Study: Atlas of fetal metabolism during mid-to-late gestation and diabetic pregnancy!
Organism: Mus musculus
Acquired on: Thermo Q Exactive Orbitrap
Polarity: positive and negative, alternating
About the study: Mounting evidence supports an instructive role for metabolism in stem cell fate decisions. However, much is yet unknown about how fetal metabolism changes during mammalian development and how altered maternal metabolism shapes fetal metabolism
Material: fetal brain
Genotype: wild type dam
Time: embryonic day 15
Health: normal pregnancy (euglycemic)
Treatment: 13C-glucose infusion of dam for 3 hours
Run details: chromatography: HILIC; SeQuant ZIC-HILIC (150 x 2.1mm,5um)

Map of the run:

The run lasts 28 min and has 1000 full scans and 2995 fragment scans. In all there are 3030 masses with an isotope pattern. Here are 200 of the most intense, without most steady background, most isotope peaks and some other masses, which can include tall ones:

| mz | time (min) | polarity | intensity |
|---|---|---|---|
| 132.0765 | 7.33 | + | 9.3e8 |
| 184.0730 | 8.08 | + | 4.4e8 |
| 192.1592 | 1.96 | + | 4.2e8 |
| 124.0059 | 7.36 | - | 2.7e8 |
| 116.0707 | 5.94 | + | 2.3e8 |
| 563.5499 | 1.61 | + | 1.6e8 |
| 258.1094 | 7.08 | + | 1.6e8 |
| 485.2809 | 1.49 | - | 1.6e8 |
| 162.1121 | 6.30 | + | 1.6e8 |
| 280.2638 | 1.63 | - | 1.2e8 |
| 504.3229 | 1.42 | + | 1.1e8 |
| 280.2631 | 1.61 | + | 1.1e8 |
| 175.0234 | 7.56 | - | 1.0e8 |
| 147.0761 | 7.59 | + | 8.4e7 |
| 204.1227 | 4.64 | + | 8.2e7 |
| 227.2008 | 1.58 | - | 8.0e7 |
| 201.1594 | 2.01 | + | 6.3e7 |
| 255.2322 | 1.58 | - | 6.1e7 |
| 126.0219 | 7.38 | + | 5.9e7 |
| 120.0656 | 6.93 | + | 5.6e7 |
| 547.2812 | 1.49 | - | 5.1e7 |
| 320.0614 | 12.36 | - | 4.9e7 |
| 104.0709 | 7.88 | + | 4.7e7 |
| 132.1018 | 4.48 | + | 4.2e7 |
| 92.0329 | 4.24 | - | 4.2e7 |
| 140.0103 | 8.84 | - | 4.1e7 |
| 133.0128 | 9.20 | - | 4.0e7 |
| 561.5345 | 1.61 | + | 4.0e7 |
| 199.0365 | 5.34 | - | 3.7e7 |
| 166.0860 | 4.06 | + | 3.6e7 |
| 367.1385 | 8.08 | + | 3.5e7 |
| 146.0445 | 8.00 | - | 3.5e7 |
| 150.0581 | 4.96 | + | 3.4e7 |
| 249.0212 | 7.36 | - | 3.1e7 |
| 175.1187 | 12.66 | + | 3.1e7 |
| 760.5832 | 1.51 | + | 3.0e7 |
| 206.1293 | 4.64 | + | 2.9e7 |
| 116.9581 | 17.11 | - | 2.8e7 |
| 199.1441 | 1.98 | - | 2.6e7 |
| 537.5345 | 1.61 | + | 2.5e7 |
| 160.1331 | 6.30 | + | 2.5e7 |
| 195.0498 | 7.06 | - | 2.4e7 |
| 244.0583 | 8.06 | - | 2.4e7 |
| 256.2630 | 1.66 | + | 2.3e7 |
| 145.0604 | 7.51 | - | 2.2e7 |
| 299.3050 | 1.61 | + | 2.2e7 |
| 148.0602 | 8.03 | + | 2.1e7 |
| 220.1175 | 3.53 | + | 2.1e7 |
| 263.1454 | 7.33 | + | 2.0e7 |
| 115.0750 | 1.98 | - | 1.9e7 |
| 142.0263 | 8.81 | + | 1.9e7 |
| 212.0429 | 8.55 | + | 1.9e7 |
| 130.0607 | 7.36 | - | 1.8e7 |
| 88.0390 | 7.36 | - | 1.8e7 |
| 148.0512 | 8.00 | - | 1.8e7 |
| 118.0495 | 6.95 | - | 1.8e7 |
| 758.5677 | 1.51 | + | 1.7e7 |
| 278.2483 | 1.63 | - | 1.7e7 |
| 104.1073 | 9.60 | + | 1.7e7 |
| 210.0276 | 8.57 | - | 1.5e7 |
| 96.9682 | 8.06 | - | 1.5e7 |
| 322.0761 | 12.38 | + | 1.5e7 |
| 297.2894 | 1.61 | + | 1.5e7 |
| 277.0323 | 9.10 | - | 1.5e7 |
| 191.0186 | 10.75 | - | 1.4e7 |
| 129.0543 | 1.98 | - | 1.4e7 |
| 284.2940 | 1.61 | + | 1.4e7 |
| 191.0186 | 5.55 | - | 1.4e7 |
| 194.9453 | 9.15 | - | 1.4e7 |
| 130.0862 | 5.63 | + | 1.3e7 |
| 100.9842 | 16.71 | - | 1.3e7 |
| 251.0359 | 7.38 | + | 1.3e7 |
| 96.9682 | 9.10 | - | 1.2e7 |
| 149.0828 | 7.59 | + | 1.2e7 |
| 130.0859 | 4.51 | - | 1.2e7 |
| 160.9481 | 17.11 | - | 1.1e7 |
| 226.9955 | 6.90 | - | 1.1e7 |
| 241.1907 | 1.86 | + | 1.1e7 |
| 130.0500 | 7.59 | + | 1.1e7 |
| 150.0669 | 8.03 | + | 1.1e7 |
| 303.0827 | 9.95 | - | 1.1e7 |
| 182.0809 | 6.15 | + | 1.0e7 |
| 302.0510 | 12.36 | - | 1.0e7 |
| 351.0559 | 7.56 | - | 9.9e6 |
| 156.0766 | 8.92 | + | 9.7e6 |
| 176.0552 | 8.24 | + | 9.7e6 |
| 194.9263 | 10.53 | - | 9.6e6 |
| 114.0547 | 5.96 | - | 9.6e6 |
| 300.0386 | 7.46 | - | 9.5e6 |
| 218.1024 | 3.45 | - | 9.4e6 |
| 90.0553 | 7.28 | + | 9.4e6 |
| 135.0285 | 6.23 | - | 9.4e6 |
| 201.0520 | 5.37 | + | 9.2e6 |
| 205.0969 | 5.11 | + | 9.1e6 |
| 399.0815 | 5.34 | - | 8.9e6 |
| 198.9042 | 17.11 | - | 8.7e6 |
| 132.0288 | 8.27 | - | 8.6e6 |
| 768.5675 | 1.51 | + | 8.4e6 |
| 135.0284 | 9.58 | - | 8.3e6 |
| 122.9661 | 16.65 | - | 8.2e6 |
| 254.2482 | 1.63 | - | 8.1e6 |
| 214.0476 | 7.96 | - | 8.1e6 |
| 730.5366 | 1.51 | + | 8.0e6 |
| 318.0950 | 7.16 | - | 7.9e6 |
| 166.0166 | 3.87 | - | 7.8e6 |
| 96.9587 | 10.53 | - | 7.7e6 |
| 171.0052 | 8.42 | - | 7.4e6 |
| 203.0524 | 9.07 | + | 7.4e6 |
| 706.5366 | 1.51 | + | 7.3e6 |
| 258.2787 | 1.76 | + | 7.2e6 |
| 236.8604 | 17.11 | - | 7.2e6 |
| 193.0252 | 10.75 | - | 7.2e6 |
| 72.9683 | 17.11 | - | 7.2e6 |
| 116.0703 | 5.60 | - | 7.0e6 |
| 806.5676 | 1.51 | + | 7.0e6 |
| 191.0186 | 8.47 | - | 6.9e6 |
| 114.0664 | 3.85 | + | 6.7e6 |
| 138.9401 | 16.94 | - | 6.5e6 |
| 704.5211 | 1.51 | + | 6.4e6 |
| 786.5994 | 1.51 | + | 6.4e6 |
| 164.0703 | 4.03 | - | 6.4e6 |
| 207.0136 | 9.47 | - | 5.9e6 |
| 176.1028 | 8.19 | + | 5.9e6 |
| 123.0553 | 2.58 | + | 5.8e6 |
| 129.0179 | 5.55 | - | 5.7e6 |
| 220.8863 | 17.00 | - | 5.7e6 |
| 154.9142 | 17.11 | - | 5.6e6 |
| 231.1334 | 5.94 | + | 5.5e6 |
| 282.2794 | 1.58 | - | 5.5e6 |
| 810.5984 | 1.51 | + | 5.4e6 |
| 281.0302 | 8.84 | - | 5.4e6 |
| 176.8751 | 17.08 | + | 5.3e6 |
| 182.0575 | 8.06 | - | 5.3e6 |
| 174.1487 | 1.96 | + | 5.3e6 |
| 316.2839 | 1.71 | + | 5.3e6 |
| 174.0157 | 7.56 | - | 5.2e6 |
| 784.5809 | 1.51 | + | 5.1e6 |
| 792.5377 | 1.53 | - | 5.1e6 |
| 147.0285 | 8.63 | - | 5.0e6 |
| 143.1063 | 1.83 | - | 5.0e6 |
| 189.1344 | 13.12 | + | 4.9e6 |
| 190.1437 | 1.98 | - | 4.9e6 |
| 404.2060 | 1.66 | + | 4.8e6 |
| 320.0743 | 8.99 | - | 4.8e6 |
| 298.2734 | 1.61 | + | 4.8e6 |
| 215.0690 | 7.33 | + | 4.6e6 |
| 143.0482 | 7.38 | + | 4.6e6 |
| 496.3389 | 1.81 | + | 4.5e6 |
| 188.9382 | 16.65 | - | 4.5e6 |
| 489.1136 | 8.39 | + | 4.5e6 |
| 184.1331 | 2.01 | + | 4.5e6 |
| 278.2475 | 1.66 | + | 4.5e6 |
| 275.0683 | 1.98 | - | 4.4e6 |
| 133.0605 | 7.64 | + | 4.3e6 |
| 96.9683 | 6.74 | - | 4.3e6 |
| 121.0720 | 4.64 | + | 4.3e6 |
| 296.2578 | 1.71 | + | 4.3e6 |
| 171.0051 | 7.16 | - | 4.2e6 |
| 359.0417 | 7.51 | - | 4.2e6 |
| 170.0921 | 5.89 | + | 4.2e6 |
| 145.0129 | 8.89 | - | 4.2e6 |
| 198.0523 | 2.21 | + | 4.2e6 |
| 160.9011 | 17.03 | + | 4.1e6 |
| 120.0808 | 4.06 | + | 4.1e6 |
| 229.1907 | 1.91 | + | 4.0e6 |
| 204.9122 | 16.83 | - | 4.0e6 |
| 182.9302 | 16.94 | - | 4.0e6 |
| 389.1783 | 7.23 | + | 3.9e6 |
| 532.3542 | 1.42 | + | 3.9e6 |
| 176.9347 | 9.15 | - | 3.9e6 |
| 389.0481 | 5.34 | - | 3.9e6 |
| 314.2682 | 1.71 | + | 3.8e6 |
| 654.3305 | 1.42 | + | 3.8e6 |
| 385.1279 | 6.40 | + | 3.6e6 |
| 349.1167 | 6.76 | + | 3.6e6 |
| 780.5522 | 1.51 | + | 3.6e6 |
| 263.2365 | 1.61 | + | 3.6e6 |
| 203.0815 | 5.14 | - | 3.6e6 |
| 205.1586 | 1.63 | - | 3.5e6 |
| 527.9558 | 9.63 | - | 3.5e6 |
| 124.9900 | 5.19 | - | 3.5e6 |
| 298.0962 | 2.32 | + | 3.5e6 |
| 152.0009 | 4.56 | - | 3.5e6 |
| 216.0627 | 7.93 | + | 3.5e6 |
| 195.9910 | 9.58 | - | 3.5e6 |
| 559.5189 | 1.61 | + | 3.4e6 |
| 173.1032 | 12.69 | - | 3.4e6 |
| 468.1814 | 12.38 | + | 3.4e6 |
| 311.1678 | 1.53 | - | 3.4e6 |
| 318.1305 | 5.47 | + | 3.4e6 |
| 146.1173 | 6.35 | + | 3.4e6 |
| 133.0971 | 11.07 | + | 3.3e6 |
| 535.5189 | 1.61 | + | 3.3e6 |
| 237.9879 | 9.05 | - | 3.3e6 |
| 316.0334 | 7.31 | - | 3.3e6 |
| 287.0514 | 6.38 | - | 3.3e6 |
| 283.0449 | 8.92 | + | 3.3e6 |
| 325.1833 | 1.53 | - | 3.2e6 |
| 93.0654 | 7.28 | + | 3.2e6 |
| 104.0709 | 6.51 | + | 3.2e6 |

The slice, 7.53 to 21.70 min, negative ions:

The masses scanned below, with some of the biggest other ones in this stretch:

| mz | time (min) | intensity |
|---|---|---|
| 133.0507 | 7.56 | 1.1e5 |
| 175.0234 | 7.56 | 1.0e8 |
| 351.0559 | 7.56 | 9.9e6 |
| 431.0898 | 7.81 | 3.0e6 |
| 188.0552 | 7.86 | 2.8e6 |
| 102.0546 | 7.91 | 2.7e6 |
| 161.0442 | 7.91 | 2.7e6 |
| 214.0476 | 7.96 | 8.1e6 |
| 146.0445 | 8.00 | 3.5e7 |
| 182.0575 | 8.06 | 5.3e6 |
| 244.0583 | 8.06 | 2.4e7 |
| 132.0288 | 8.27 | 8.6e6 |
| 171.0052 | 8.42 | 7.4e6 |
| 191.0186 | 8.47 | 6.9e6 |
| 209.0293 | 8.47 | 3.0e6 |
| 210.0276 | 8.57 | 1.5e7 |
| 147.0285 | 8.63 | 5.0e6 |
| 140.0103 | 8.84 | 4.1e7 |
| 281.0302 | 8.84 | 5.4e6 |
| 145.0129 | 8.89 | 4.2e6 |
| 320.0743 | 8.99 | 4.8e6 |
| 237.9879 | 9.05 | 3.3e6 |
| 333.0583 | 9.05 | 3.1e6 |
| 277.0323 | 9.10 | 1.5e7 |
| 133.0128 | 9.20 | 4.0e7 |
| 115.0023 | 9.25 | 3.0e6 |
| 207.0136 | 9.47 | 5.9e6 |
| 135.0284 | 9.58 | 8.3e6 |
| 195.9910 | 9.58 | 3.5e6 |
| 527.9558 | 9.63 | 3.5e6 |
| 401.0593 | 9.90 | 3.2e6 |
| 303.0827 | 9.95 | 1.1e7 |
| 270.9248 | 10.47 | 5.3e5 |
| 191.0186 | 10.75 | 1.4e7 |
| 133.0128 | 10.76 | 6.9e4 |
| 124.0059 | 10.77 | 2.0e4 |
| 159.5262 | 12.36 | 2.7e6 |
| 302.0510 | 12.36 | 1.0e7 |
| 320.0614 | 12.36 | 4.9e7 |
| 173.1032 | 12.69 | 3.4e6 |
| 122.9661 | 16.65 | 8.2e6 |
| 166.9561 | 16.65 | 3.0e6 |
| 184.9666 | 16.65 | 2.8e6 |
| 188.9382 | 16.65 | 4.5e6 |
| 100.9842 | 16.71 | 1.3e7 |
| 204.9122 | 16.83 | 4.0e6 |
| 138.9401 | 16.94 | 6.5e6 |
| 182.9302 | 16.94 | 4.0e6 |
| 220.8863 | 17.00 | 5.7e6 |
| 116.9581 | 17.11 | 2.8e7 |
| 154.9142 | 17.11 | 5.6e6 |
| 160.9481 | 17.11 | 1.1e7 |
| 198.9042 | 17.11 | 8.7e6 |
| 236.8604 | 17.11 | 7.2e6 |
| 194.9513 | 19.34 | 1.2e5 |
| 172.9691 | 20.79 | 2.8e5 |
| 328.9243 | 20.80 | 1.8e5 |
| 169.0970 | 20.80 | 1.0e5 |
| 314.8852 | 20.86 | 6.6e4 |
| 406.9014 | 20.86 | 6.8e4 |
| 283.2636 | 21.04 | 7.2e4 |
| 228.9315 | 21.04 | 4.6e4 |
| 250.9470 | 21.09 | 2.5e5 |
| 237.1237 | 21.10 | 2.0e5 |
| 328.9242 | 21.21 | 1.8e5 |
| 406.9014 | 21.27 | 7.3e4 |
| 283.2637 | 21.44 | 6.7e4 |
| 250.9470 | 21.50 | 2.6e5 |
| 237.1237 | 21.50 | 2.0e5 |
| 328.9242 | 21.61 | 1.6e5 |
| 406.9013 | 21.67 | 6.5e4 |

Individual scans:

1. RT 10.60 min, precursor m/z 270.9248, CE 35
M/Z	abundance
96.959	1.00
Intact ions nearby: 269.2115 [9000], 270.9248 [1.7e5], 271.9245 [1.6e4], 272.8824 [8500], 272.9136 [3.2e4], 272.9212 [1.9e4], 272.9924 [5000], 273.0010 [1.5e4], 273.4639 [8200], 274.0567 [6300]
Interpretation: Reads as inorganic or metal-containing ion.

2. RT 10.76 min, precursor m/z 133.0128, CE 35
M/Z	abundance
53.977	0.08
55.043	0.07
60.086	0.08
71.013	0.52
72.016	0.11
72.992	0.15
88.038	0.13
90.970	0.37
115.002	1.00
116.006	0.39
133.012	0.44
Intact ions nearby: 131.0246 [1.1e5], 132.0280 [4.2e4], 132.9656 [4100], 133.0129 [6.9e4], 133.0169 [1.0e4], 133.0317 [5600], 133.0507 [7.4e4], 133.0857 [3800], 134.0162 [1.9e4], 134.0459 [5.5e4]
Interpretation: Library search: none. Formula: undetermined. Neutral losses: H2O to 115.002. The spectrum may be mixed.

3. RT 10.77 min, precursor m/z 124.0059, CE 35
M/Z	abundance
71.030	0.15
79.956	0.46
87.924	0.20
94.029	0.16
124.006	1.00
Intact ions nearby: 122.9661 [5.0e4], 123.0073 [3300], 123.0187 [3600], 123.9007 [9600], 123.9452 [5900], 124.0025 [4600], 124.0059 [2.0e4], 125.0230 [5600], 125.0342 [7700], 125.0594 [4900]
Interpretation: Reads as inorganic or metal-containing ion. This scan alone may not settle the call. The spectrum may be mixed.

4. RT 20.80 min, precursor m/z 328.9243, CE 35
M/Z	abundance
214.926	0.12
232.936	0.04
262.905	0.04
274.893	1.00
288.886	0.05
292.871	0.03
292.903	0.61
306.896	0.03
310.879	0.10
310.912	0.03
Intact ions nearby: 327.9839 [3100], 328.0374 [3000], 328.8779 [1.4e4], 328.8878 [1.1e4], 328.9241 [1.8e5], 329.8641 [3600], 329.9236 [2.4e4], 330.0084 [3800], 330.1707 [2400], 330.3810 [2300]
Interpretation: Reads as inorganic or metal-containing ion.

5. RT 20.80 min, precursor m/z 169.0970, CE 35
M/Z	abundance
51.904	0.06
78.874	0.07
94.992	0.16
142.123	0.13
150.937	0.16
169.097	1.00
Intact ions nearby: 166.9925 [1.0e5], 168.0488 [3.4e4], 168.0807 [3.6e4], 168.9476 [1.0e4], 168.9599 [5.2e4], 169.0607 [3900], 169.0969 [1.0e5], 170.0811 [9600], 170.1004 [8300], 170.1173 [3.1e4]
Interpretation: Best ion formula, uncertain: C8H13N2O2-. This scan alone may not settle the call.

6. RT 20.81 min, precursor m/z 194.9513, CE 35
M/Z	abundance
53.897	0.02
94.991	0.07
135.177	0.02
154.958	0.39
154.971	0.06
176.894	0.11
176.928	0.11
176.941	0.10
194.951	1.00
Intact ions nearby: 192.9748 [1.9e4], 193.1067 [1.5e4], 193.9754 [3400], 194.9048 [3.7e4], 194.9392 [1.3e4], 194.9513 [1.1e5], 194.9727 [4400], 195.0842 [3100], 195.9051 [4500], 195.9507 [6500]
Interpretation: Reads as inorganic or metal-containing ion.

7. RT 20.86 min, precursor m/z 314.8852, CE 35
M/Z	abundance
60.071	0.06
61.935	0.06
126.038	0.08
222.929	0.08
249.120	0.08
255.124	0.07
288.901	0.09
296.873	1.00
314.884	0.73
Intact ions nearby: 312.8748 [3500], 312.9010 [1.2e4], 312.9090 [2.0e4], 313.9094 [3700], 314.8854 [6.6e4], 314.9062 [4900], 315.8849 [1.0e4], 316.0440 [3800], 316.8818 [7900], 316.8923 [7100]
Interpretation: Reads as inorganic or metal-containing ion.

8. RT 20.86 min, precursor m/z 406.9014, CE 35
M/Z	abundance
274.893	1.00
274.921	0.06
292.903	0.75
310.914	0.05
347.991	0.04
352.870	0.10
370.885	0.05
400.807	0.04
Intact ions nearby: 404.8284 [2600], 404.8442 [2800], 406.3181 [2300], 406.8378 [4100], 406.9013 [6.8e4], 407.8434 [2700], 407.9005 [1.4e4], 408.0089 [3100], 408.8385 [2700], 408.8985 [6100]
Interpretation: Reads as inorganic or metal-containing ion.

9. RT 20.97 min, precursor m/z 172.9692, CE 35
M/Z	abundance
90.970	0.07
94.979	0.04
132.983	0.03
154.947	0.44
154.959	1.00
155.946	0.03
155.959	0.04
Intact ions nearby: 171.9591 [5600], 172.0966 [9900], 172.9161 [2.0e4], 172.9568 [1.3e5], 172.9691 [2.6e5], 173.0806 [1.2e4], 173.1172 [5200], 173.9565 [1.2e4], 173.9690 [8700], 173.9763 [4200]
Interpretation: Reads as inorganic or metal-containing ion.

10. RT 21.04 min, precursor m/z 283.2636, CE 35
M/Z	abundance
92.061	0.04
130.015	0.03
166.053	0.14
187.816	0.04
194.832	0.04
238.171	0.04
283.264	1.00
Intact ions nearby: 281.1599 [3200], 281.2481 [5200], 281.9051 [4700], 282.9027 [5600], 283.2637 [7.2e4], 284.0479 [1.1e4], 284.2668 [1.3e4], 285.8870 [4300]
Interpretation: Best ion formula, uncertain: C18H35O2-.

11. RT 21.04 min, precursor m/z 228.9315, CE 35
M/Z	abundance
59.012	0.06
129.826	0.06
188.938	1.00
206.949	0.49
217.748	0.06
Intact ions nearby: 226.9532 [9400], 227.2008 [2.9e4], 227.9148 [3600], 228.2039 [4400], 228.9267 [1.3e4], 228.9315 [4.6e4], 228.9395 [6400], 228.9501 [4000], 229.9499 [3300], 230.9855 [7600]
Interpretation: Reads as inorganic or metal-containing ion.

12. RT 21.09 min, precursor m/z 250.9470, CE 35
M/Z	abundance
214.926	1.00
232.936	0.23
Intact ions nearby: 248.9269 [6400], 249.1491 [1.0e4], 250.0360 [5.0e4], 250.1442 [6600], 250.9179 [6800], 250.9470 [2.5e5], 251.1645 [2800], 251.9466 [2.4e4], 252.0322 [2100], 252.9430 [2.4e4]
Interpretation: Reads as inorganic or metal-containing ion.

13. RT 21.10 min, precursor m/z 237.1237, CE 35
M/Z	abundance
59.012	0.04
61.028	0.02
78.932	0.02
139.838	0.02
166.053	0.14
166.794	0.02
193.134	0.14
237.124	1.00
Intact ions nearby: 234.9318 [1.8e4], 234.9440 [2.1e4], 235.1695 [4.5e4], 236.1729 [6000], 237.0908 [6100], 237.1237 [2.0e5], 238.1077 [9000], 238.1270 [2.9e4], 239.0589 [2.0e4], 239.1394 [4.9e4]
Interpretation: Best ion formula, uncertain: C12H17N2O3-. This scan alone may not settle the call.

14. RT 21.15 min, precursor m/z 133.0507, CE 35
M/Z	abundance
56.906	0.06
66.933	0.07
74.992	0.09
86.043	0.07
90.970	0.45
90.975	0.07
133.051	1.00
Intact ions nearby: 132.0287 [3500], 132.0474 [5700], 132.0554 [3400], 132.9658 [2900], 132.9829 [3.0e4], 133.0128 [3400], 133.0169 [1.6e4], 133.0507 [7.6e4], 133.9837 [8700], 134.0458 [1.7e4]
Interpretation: Best ion formula, uncertain: C5H9O4-. This scan alone may not settle the call.

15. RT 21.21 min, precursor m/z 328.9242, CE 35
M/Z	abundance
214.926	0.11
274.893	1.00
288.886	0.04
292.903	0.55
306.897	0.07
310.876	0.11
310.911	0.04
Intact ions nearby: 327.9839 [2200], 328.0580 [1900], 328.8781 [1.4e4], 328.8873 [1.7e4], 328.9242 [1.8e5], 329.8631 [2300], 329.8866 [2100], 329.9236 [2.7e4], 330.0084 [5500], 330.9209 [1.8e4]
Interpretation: Reads as inorganic or metal-containing ion.

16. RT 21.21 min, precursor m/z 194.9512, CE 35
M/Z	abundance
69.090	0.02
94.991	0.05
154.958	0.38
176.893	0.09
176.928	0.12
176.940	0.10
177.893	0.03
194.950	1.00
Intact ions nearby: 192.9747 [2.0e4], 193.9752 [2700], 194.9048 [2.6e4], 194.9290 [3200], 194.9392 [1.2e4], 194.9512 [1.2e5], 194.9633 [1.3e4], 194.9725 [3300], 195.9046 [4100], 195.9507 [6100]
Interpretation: Reads as inorganic or metal-containing ion.

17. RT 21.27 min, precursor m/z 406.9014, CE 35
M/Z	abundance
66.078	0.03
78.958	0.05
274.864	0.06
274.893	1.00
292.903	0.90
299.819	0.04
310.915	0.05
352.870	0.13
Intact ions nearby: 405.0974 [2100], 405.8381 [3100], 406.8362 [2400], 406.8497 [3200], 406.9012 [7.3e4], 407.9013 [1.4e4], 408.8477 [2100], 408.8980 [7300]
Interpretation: Reads as inorganic or metal-containing ion.

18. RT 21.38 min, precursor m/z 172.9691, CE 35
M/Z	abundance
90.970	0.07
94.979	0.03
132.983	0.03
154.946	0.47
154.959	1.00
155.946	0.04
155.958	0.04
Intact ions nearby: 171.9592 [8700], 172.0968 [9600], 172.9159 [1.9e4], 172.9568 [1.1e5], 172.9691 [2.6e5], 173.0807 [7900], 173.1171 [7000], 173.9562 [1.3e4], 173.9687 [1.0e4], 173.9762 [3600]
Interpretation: Reads as inorganic or metal-containing ion.

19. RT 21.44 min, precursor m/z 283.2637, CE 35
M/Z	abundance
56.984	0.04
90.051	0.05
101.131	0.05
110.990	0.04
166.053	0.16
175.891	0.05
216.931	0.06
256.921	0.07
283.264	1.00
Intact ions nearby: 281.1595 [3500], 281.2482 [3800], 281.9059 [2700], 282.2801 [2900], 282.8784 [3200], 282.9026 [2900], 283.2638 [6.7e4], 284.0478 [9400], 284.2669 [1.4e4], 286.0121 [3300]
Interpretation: Best ion formula, uncertain: C18H35O2-.

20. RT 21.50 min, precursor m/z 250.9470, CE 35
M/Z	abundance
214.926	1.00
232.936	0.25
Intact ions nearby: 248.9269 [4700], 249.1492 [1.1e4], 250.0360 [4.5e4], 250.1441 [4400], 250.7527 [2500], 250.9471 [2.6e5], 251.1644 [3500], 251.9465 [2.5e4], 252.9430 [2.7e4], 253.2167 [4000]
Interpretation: Reads as inorganic or metal-containing ion.

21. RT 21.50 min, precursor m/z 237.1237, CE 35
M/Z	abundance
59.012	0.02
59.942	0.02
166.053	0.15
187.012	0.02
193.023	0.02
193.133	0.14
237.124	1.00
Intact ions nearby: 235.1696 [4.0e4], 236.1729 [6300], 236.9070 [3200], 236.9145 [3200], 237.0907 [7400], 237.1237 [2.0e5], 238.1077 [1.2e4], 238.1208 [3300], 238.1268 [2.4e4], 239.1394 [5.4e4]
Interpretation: Best ion formula, uncertain: C12H17N2O3-. This scan alone may not settle the call.

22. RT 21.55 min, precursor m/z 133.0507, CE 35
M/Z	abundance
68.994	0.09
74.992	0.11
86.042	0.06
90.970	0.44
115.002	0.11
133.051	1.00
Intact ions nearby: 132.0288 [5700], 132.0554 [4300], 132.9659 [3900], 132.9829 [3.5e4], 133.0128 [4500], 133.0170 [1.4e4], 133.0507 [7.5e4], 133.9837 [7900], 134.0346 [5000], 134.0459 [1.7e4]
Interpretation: Composition C5H9O4-; not identified further. This scan alone may not settle the call.

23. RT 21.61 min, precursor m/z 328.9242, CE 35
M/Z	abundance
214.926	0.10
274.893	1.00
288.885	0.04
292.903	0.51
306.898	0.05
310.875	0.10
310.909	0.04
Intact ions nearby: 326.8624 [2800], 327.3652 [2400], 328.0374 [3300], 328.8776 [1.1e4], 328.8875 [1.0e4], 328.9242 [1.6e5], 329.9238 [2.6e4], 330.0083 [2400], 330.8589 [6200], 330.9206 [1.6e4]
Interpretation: Reads as inorganic or metal-containing ion.

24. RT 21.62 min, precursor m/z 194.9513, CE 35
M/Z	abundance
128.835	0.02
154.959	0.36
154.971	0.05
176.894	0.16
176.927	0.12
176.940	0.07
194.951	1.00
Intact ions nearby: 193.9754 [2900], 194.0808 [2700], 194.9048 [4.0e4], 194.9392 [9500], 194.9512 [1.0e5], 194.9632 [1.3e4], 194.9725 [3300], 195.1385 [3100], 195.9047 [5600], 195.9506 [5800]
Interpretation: Reads as inorganic or metal-containing ion.

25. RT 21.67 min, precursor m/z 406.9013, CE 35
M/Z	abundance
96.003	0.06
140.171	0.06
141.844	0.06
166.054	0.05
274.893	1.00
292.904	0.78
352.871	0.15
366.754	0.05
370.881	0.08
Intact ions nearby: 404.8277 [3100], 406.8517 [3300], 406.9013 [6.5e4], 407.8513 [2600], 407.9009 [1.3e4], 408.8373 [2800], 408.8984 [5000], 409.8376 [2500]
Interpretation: Reads as inorganic or metal-containing ion.

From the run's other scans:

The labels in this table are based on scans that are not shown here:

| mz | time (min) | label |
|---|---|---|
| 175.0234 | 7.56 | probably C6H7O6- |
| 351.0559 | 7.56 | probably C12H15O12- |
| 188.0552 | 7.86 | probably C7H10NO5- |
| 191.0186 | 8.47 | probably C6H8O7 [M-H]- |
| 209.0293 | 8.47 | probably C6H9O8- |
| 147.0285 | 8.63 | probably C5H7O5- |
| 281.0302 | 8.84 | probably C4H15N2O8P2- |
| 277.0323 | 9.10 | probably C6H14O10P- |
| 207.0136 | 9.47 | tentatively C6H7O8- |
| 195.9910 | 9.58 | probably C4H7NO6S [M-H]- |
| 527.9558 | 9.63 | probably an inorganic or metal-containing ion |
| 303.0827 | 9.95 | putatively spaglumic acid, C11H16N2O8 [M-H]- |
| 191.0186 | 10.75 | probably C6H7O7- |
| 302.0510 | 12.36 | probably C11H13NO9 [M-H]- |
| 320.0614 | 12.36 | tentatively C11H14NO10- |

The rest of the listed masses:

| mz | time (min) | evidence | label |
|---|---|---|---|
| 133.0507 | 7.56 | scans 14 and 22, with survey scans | probably an isotope peak of 131.0447, and not the ion that its scan alone suggests |
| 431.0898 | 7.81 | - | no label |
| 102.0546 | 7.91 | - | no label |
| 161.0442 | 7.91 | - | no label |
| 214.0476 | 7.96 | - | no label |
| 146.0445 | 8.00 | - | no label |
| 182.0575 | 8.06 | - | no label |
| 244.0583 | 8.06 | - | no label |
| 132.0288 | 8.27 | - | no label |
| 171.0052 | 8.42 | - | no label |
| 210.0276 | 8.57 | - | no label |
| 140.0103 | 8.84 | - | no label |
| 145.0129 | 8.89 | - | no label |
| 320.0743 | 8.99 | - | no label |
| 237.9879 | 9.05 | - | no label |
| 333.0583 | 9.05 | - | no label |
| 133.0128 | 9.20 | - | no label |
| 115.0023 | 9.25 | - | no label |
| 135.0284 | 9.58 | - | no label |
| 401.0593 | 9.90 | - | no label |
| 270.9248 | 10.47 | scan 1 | probably an inorganic or metal-containing ion |
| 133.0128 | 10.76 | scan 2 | no label |
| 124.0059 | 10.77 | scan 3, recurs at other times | probably an inorganic or metal-containing ion (perhaps background, or a peak's tail) |
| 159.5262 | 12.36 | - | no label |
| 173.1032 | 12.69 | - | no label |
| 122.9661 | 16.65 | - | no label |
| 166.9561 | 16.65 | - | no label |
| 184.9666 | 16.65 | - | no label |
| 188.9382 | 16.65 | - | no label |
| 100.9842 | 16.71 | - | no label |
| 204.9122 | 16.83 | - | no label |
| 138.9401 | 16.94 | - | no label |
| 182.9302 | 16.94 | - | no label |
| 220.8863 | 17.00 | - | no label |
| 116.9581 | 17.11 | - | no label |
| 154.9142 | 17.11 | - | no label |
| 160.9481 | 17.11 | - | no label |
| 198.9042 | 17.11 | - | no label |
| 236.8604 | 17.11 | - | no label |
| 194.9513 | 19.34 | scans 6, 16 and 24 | probably an inorganic or metal-containing ion |
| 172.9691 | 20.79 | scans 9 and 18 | probably an inorganic or metal-containing ion |
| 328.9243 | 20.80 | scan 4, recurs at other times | probably an inorganic or metal-containing ion (perhaps background, or a peak's tail) |
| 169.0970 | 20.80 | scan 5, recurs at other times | tentatively C8H13N2O2- (perhaps background, or a peak's tail) |
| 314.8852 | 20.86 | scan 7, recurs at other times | probably an inorganic or metal-containing ion (perhaps background, or a peak's tail) |
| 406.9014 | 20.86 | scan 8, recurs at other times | probably an inorganic or metal-containing ion (perhaps background, or a peak's tail) |
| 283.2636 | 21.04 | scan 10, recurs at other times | tentatively C18H35O2- (perhaps background, or a peak's tail) |
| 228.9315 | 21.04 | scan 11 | probably an inorganic or metal-containing ion |
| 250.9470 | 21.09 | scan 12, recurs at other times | probably an inorganic or metal-containing ion (perhaps background, or a peak's tail) |
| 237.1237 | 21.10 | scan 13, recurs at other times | tentatively C12H17N2O3- (perhaps background, or a peak's tail) |
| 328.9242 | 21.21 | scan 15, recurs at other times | probably an inorganic or metal-containing ion (perhaps background, or a peak's tail) |
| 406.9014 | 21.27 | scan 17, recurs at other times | probably an inorganic or metal-containing ion (perhaps background, or a peak's tail) |
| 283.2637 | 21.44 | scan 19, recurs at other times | tentatively C18H35O2- (perhaps background, or a peak's tail) |
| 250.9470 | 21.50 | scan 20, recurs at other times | probably an inorganic or metal-containing ion (perhaps background, or a peak's tail) |
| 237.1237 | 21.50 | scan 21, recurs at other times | tentatively C12H17N2O3- (perhaps background, or a peak's tail) |
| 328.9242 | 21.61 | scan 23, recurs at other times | probably an inorganic or metal-containing ion (perhaps background, or a peak's tail) |
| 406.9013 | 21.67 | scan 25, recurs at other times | probably an inorganic or metal-containing ion (perhaps background, or a peak's tail) |